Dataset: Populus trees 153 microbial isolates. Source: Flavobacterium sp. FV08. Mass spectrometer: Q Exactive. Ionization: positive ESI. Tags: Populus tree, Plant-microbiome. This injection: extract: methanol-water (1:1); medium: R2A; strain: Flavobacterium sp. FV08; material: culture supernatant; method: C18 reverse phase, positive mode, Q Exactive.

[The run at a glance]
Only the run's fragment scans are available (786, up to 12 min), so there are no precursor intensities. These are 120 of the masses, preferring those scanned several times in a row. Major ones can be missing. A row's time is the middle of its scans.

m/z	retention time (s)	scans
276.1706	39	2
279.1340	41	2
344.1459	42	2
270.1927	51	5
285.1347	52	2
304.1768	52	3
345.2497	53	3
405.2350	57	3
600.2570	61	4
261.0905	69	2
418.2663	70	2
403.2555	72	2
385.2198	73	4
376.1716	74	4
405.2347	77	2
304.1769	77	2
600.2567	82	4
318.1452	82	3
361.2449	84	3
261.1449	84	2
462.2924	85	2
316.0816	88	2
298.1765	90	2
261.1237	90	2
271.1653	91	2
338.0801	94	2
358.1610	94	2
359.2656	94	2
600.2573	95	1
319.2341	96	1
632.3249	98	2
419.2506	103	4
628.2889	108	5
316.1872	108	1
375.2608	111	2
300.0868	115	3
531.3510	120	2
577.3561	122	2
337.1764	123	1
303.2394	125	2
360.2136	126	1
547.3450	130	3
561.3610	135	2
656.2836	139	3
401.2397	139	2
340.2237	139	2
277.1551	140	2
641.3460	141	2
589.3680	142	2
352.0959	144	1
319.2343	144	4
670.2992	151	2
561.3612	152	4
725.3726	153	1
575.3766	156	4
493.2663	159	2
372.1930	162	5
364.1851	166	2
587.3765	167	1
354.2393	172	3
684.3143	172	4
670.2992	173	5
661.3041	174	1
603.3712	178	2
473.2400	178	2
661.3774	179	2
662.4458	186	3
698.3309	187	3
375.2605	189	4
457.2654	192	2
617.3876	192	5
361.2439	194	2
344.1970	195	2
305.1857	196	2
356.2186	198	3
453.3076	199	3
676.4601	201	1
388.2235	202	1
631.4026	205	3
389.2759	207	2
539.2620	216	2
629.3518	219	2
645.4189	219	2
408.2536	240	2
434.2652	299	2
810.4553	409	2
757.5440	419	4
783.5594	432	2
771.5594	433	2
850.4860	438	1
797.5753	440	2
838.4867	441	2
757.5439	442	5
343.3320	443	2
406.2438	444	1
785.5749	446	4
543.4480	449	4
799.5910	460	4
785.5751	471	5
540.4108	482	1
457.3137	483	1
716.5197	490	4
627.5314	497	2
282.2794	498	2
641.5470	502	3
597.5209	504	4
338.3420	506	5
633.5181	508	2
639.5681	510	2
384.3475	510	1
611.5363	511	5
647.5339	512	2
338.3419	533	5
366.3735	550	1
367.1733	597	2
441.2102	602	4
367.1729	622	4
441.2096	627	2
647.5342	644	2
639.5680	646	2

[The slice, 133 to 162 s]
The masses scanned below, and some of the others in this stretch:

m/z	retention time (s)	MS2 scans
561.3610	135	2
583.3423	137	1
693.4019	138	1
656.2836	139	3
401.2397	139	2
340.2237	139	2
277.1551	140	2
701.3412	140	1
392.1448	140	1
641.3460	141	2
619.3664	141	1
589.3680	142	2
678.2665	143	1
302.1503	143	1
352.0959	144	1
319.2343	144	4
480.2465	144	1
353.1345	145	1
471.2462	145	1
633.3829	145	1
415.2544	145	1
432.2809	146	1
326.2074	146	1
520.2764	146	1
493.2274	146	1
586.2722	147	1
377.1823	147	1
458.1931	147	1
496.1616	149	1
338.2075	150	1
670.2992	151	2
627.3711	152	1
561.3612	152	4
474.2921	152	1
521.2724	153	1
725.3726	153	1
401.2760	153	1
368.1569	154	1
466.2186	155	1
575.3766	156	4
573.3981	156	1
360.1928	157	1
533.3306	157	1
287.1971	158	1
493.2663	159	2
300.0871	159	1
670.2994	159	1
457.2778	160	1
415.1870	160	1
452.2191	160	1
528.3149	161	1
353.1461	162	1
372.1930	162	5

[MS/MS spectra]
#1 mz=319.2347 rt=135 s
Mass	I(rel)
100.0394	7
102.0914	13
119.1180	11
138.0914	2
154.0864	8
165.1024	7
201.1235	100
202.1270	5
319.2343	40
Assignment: Likely formula C14H30N4O4 ([M+H]+, ion C14H31N4O4+).
Peak formulas, by exact mass:
- 319.2343 = precursor
- 201.1235 = C9H17N2O3+
- 165.1024 = C9H13N2O+
- 154.0864 = C8H12NO2+
- 119.1180 = C5H15N2O+
- 102.0914 = C5H12NO+
- 100.0394 = C4H6NO2+
Structure candidates for C14H30N4O4 [M+H]+, most likely first:
- NCCCCCN(O)C(=O)CCC(=O)NCCCCCNO (in silico) (17%)
- NCCCCCN(O)C(=O)CCC(=O)N(O)CCCCCN (in silico) (4%)
- something else (79%)

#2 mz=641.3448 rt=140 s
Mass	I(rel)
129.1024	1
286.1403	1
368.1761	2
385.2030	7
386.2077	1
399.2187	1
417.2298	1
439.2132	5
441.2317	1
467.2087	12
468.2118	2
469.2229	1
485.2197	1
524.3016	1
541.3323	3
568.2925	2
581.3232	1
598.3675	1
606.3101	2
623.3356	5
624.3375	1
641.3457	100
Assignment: Formula only (level 4): C30H54N2O9S, [M+Na]+.
Peak formulas, by exact mass:
- 641.3457 = precursor
- 623.3356 = C30H52N2NaO8S+ loss of H2O
- 581.3232 = C28H50N2NaO7S+ loss of C2H4O2
- 568.2925 = C27H47NNaO8S+ loss of C3H7NO
- 541.3323 = C28H49N2O6S+
- 524.3016 = C26H47NNaO6S+
- 467.2087 = C22H36NaO7S+
- 441.2317 = C23H37O6S+
- 439.2132 = C21H36NaO6S+
- 417.2298 = C19H38NaO6S+
- 399.2187 = C19H36NaO5S+
- 385.2030 = C18H34NaO5S+
- 368.1761 = C18H28N2O4S+•
- 129.1024 = C6H13N2O+

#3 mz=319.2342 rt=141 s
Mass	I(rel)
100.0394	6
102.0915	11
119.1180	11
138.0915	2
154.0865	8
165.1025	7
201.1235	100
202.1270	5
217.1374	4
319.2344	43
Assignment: Ion formula C14H31N4O4+; adduct and structure open. Possibly formed in the source.
Peak formulas, by exact mass:
- 319.2344 = precursor
- 201.1235 = C9H17N2O3+
- 165.1025 = C9H13N2O+
- 154.0865 = C8H12NO2+
- 119.1180 = C5H15N2O+
- 102.0915 = C5H12NO+
- 100.0394 = C4H6NO2+

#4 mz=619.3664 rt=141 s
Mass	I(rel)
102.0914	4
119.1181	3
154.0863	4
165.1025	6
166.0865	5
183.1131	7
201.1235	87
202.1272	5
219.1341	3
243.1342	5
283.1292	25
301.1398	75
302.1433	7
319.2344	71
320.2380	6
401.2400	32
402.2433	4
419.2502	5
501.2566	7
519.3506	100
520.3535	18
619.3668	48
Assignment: Comes out with scan 2, and together they fit one molecule, C30H54N2O9S, as [M+Na]+ there and [M+H]+ here. Going by this scan only: [M+H]+ of C27H50N6O10. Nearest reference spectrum Desferrioxamine G1, C(CCCN)CN(O)C(=O)CCC(=O)NCCCCCN(O)C(=O)CCC(=O)NCCCCCN(O)C(=O)CCC(=O)O; the fit is partial, so an isomer is as likely. Class: Fatty Acyls.
Peak formulas, by exact mass:
- 619.3668 = precursor
- 519.3506 = C23H47N6O7+
- 401.2400 = C18H33N4O6+
- 319.2344 = C14H31N4O4+
- 301.1398 = C13H21N2O6+
- 201.1235 = C9H17N2O3+

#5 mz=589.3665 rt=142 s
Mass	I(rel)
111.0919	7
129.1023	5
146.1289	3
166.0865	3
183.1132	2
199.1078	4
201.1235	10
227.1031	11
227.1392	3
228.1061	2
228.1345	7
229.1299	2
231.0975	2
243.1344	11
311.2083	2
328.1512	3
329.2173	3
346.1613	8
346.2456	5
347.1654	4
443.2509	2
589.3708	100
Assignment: Best ion formula, uncertain: C25H49N8O8+. A better scan would help confirm this.
Peak formulas, by exact mass:
- 589.3708 = precursor
- 443.2509 = C20H35N4O7+
- 346.2456 = C15H32N5O4+
- 346.1613 = C14H24N3O7+
- 329.2173 = C13H27N7O3+•
- 328.1512 = C14H22N3O6+
- 311.2083 = C15H27N4O3+
- 243.1344 = C11H19N2O4+
- 231.0975 = C9H15N2O5+
- 229.1299 = C9H17N4O3+
- 228.1345 = C10H18N3O3+
- 227.1392 = C11H19N2O3+
- 227.1031 = C10H15N2O4+
- 201.1235 = C9H17N2O3+
- 199.1078 = C9H15N2O3+
- 183.1132 = C9H15N2O2+
- 166.0865 = C9H12NO2+
- 146.1289 = C6H16N3O+
- 129.1023 = C6H13N2O+
- 111.0919 = C6H11N2+

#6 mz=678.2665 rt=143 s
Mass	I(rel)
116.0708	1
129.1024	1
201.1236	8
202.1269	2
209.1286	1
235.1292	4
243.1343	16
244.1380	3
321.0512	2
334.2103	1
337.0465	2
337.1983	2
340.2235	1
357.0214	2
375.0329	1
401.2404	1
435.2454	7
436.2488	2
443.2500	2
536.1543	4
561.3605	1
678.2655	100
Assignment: Low-mass fragments fit 129.1024 C6H13N2O+, 116.0708 C5H10NO2+.

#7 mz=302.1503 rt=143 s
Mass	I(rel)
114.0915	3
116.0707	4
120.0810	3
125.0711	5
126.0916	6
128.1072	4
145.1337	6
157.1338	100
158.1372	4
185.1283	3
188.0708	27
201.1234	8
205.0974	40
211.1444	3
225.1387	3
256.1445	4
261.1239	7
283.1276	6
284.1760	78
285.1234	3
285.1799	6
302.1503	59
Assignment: Best ion formula, uncertain: C16H20N3O3+. A better scan would help confirm this.

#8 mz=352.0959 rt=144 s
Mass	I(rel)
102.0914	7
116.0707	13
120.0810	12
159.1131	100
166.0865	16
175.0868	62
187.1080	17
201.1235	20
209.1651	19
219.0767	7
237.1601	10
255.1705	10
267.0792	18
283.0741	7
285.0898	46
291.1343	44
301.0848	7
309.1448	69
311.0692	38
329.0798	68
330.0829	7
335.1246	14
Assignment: Low-mass fragments fit 166.0865 C9H12NO2+, 120.0810 C8H10N+, 116.0707 C5H10NO2+, 102.0914 C5H12NO+.

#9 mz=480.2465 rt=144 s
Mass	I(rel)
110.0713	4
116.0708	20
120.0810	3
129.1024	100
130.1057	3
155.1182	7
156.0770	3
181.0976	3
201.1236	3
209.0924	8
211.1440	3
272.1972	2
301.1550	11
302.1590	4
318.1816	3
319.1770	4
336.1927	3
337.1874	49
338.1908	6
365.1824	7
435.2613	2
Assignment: Low-mass fragments fit 155.1182 C8H15N2O+, 129.1024 C6H13N2O+, 116.0708 C5H10NO2+.

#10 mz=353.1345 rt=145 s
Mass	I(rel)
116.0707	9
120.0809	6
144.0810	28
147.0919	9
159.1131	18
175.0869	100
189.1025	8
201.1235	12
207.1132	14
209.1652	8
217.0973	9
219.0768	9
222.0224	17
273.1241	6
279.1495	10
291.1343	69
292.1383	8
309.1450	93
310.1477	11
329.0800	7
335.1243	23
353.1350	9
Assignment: [M+H]+ of C16H20N2O7; best candidate, uncertain: Cc1cc2nc(C(=O)O)c(=O)n(CC(O)C(O)C(O)CO)c2cc1C.
Peak formulas, by exact mass:
- 353.1350 = precursor
- 335.1243 = C16H19N2O6+ loss of H2O
- 309.1450 = C15H21N2O5+ loss of CO2
- 291.1343 = C15H19N2O4+ loss of CH2O3
- 273.1241 = C15H17N2O3+ loss of CH4O4
- 219.0768 = C11H11N2O3+
- 217.0973 = C12H13N2O2+
- 207.1132 = C11H15N2O2+
- 201.1235 = C9H17N2O3+
- 189.1025 = C11H13N2O+
- 175.0869 = C10H11N2O+
- 159.1131 = C7H15N2O2+
- 147.0919 = C9H11N2+
- 144.0810 = C10H10N+
- 120.0809 = C8H10N+
- 116.0707 = C5H10NO2+
Structure candidates for C16H20N2O7 [M+H]+, most likely first:
- Cc1cc2nc(C(=O)O)c(=O)n(CC(O)C(O)C(O)CO)c2cc1C (67%)
- something else (33%)

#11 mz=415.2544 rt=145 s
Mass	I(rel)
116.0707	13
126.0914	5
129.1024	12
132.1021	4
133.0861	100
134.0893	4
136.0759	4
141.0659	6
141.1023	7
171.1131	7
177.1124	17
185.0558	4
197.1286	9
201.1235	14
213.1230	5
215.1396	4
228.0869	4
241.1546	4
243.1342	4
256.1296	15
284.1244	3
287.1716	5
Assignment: Low-mass fragments fit 171.1131 C8H15N2O2+, 141.1023 C7H13N2O+, 141.0659 C6H9N2O2+, 133.0861 C6H13O3+, 129.1024 C6H13N2O+, 126.0914 C7H12NO+, 116.0707 C5H10NO2+.

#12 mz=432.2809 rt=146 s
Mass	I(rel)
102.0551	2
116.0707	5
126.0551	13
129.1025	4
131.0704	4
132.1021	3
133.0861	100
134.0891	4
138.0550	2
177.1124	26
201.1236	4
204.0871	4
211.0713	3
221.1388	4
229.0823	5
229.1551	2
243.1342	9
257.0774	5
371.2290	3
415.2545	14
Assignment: Likely Nonaethylene glycol, OCCOCCOCCOCCOCCOCCOCCOCCOCCO or a close isomer (C18H38O10, [M+NH4]+). Likely class: Organooxygen compounds.
Peak formulas, by exact mass:
- 415.2545 = C18H39O10+ loss of NH3
- 221.1388 = C10H21O5+
- 177.1124 = C8H17O4+
- 133.0861 = C6H13O3+
Structure candidates for C18H38O10 [M+NH4]+, most likely first:
- Nonaethylene glycol, OCCOCCOCCOCCOCCOCCOCCOCCOCCO (36%)
- something else (64%)

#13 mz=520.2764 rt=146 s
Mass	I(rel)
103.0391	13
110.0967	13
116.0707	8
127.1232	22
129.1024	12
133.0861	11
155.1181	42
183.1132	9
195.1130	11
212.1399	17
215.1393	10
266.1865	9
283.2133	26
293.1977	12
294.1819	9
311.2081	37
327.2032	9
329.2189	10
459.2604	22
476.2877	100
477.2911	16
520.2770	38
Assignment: Best ion formula, uncertain: C25H38N5O7+. Another ion of the same compound would help confirm this.
Peak formulas, by exact mass:
- 520.2770 = precursor
- 476.2877 = C24H38N5O5+ loss of CO2
- 459.2604 = C24H35N4O5+ loss of CH3NO2
- 329.2189 = C15H29N4O4+
- 327.2032 = C15H27N4O4+
- 311.2081 = C15H27N4O3+
- 294.1819 = C15H24N3O3+
- 293.1977 = C15H25N4O2+
- 283.2133 = C14H27N4O2+
- 266.1865 = C14H24N3O2+
- 215.1393 = C10H19N2O3+
- 212.1399 = C10H18N3O2+
- 195.1130 = C10H15N2O2+
- 183.1132 = C9H15N2O2+
- 155.1181 = C8H15N2O+
- 129.1024 = C6H13N2O+
- 127.1232 = C7H15N2+
- 116.0707 = C5H10NO2+
- 110.0967 = C7H12N+
- 103.0391 = C4H7O3+

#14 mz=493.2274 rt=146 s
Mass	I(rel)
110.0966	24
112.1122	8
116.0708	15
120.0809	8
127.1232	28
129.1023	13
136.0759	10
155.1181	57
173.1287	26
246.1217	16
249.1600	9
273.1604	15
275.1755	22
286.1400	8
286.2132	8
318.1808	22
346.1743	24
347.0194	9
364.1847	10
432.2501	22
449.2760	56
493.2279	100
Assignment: Likely formula C21H34N4O8 ([M+Na]+, ion C21H34N4NaO8+). Another ion of the same compound would help confirm this.
Peak formulas, by exact mass:
- 493.2279 = precursor
- 364.1847 = C16H27N3NaO5+
- 346.1743 = C16H25N3NaO4+
- 286.2132 = C14H28N3O3+
- 286.1400 = C12H20N3O5+
- 275.1755 = C16H23N2O2+
- 273.1604 = C16H21N2O2+
- 249.1600 = C14H21N2O2+
- 246.1217 = C11H17N3NaO2+
- 173.1287 = C8H17N2O2+
- 155.1181 = C8H15N2O+
- 136.0759 = C8H10NO+
- 129.1023 = C6H13N2O+
- 127.1232 = C7H15N2+
- 120.0809 = C8H10N+
- 116.0708 = C5H10NO2+
- 112.1122 = C7H14N+
- 110.0966 = C7H12N+

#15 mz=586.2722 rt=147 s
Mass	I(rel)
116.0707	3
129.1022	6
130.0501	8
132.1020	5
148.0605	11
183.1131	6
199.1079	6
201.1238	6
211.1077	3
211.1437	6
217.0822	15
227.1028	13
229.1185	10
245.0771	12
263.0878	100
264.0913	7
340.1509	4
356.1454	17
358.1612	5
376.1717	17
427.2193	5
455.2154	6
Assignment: Tentative formulas, best first: C25H40N5O11+, score 0.77. Top candidate: [M+H]+ of C25H39N5O11. Assuming C25H40N5O11+: fragment formulas: 427.2193 C19H31N4O7+, 376.1717 C15H26N3O8+, 358.1612 C15H24N3O7+, 356.1454 C15H22N3O7+, 340.1509 C15H22N3O6+, 263.0878 C9H15N2O7+, 245.0771 C9H13N2O6+, 229.1185 C10H17N2O4+, 227.1028 C10H15N2O4+, 217.0822 C8H13N2O5+, 211.1437 C11H19N2O2+, 201.1238 C9H17N2O3+, 199.1079 C9H15N2O3+, 183.1131 C9H15N2O2+, 148.0605 C5H10NO4+, 132.1020 C6H14NO2+, 130.0501 C5H8NO3+, 129.1022 C6H13N2O+.

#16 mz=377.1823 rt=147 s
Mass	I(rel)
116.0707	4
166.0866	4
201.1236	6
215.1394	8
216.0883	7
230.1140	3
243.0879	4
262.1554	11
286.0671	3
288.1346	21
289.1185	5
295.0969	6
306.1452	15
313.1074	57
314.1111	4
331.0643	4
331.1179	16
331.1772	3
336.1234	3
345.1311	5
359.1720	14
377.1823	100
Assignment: Best ion formula, uncertain: C18H25N4O5+.

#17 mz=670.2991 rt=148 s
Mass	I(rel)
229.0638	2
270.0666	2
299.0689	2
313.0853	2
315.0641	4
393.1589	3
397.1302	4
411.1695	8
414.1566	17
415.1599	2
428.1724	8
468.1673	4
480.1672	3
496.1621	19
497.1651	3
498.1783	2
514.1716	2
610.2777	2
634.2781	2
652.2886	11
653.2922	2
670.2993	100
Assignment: Losses from the precursor: H2O to 652.2886, 2 H2O to 634.2781, C2H4O2 to 610.2777.

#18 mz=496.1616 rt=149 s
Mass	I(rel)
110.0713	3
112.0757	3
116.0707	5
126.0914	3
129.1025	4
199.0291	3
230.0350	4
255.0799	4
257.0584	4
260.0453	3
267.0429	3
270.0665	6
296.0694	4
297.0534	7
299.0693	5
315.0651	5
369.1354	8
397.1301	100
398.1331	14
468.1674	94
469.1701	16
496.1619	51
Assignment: Losses from the precursor: CO to 468.1674. Low-mass fragments fit 116.0707 C5H10NO2+.

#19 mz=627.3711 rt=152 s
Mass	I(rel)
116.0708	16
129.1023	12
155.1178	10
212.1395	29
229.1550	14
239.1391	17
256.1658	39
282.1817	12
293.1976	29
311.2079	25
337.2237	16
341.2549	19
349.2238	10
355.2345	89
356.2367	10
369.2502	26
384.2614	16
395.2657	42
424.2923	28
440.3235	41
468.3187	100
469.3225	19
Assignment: Losses from the precursor: C8H13NO5 to 424.2923. Low-mass fragments fit 155.1178 C8H15N2O+, 129.1023 C6H13N2O+, 116.0708 C5H10NO2+. Tentative formulas, best first: C29H51N6O9+, score 0.42.

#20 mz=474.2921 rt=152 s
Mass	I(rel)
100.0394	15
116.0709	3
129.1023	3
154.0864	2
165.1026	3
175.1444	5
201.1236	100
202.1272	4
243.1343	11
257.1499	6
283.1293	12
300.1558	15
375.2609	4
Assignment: Likely formula C21H39N5O7 ([M+H]+, ion C21H40N5O7+).
Peak formulas, by exact mass:
- 300.1558 = C13H22N3O5+
- 283.1293 = C13H19N2O5+
- 257.1499 = C12H21N2O4+
- 243.1343 = C11H19N2O4+
- 201.1236 = C9H17N2O3+
- 175.1444 = C8H19N2O2+
- 100.0394 = C4H6NO2+

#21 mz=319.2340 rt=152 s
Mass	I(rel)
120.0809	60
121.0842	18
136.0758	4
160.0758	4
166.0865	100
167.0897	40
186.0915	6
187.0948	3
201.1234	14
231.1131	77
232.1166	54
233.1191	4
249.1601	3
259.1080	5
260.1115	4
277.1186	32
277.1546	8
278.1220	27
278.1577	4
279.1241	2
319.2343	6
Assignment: Likely formula C14H30N4O4 ([M+H]+, ion C14H31N4O4+). A better scan would help confirm this.
Peak formulas, by exact mass:
- 319.2343 = precursor
- 201.1234 = C9H17N2O3+
- 166.0865 = C9H12NO2+
- 136.0758 = C8H10NO+
- 120.0809 = C8H10N+
Structure candidates for C14H30N4O4 [M+H]+, most likely first:
- NCCCCCN(O)C(=O)CCC(=O)NCCCCCNO (in silico) (14%)
- NCCCCCN(O)C(=O)CCC(=O)N(O)CCCCCN (in silico) (3%)
- something else (83%)

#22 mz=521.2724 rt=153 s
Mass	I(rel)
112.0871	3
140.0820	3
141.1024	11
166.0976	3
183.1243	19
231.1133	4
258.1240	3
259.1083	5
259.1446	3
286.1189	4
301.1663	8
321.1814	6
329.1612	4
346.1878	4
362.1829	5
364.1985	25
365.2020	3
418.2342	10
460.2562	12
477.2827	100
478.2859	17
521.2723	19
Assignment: Best ion formula, uncertain: C24H37N6O7+.
Peak formulas, by exact mass:
- 521.2723 = precursor
- 477.2827 = C23H37N6O5+ loss of CO2
- 460.2562 = C23H34N5O5+ loss of CH3NO2
- 418.2342 = C22H32N3O5+
- 364.1985 = C17H26N5O4+
- 362.1829 = C17H24N5O4+
- 329.1612 = C17H21N4O3+
- 321.1814 = C17H25N2O4+
- 301.1663 = C16H21N4O2+
- 286.1189 = C15H16N3O3+
- 259.1083 = C14H15N2O3+
- 231.1133 = C13H15N2O2+
- 183.1243 = C8H15N4O+
- 141.1024 = C7H13N2O+

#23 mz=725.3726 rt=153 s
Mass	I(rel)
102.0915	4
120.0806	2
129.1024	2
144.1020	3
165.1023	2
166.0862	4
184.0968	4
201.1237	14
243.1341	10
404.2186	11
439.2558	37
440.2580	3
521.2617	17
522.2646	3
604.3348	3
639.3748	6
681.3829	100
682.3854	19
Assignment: Losses from the precursor: CO2 to 681.3829.

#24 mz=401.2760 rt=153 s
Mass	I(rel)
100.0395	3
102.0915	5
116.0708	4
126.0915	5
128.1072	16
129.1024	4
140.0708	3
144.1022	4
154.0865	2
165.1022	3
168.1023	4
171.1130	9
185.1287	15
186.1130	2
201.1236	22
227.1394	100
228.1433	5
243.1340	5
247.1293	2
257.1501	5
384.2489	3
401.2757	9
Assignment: Likely formula C19H36N4O5 ([M+H]+, ion C19H37N4O5+). A better scan would help confirm this.
Peak formulas, by exact mass:
- 401.2757 = precursor
- 257.1501 = C12H21N2O4+
- 243.1340 = C11H19N2O4+
- 227.1394 = C11H19N2O3+
- 201.1236 = C9H17N2O3+
- 185.1287 = C9H17N2O2+
- 171.1130 = C8H15N2O2+
- 144.1022 = C7H14NO2+
- 128.1072 = C7H14NO+
- 126.0915 = C7H12NO+
- 102.0915 = C5H12NO+

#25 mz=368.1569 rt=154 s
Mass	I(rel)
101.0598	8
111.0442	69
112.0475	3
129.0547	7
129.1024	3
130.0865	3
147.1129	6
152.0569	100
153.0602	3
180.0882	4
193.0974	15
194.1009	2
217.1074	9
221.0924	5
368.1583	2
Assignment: Likely formula C15H21N5O6 ([M+H]+, ion C15H22N5O6+).
Peak formulas, by exact mass:
- 368.1583 = precursor
- 221.0924 = C11H13N2O3+
- 217.1074 = C10H17O5+
- 193.0974 = C10H13N2O2+
- 180.0882 = C7H10N5O+
- 152.0569 = C5H6N5O+
- 147.1129 = C6H15N2O2+
- 129.0547 = C6H9O3+
- 111.0442 = C6H7O2+
- 101.0598 = C5H9O2+

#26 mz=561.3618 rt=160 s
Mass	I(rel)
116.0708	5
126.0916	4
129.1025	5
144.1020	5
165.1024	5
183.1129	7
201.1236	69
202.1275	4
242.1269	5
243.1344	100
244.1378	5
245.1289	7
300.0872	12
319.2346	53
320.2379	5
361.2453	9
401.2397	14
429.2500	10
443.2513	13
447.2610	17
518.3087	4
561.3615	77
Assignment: Level 3: C25H48N6O8 | [M+H]+ | deferoxamine or isomer | CC(=O)N(O)CCCCCNC(=O)CCC(=O)N(O)CCCCCNC(=O)CCC(=O)N(O)CCCCCN.
Peak formulas, by exact mass:
- 561.3615 = precursor
- 443.2513 = C20H35N4O7+
- 401.2397 = C18H33N4O6+
- 361.2453 = C16H33N4O5+
- 319.2346 = C14H31N4O4+
- 243.1344 = C11H19N2O4+
- 201.1236 = C9H17N2O3+
- 183.1129 = C9H15N2O2+
- 165.1024 = C9H13N2O+
- 144.1020 = C7H14NO2+

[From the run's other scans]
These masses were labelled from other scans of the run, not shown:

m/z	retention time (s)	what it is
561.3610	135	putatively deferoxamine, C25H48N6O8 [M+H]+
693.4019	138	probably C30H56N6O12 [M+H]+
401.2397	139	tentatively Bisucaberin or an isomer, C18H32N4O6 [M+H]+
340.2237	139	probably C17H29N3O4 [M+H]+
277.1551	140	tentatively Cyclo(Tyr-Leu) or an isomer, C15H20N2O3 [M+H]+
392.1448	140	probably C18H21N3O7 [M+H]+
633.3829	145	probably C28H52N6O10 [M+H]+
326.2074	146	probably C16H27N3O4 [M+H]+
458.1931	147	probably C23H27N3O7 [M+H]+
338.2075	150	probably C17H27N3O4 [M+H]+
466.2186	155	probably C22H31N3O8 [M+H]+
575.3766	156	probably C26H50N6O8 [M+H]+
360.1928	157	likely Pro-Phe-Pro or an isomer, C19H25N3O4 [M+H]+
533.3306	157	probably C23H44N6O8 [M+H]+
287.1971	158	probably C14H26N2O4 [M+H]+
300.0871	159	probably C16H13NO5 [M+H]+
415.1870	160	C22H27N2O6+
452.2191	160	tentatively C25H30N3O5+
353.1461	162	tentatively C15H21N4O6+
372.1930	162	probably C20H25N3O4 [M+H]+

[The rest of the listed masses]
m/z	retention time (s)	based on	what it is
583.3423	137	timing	probably [M+Na]+ of the molecule that gives 561.3610 (putatively deferoxamine)
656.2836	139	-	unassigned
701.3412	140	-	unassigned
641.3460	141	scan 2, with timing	probably C30H54N2O9S [M+Na]+, though it may just be [M+Na]+ of the molecule that gives 619.3664 (tentatively Desferrioxamine G1 or an isomer)
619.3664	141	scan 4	tentatively Desferrioxamine G1 or an isomer, C27H50N6O10 [M+H]+
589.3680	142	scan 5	tentatively C25H49N8O8+
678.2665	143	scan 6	unassigned
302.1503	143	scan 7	tentatively C16H20N3O3+
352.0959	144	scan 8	unassigned
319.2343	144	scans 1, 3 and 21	probably C14H30N4O4 [M+H]+
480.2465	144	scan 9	unassigned
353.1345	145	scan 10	tentatively Cc1cc2nc(C(=O)O)c(=O)n(CC(O)C(O)C(O)CO)c2cc1C, C16H20N2O7 [M+H]+
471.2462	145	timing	probably [M+H]+ of the molecule that gives 493.2274 (C21H34N4O8)
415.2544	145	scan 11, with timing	probably [M+H]+ of the molecule that gives 432.2809 (likely Nonaethylene glycol or an isomer), usually a lab contaminant
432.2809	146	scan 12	likely Nonaethylene glycol or an isomer, C18H38O10 [M+NH4]+, usually a lab contaminant
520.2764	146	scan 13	tentatively C25H38N5O7+
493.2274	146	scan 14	probably C21H34N4O8 [M+Na]+
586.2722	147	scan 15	unassigned
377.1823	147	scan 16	tentatively C18H25N4O5+
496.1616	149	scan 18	unassigned
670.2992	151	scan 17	unassigned
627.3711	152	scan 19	unassigned
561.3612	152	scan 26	tentatively deferoxamine or an isomer, C25H48N6O8 [M+H]+
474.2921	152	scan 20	probably C21H39N5O7 [M+H]+
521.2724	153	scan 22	tentatively C24H37N6O7+
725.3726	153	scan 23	unassigned
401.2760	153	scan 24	probably C19H36N4O5 [M+H]+
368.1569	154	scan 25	probably C15H21N5O6 [M+H]+
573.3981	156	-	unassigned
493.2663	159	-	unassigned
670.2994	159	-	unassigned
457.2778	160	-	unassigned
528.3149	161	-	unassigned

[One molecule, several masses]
- At 135 s, 2 masses probably come from one molecule, putatively deferoxamine (C25H48N6O8): 561.3610 [M+H]+ and 583.3423 [M+Na]+.
- At 146 s, 2 masses probably come from one molecule, likely Nonaethylene glycol or an isomer (C18H38O10), usually a lab contaminant: 432.2809 [M+NH4]+ and 415.2544 [M+H]+.
- At 146 s, 2 masses probably come from one molecule, C21H34N4O8: 493.2274 [M+Na]+ and 471.2462 [M+H]+.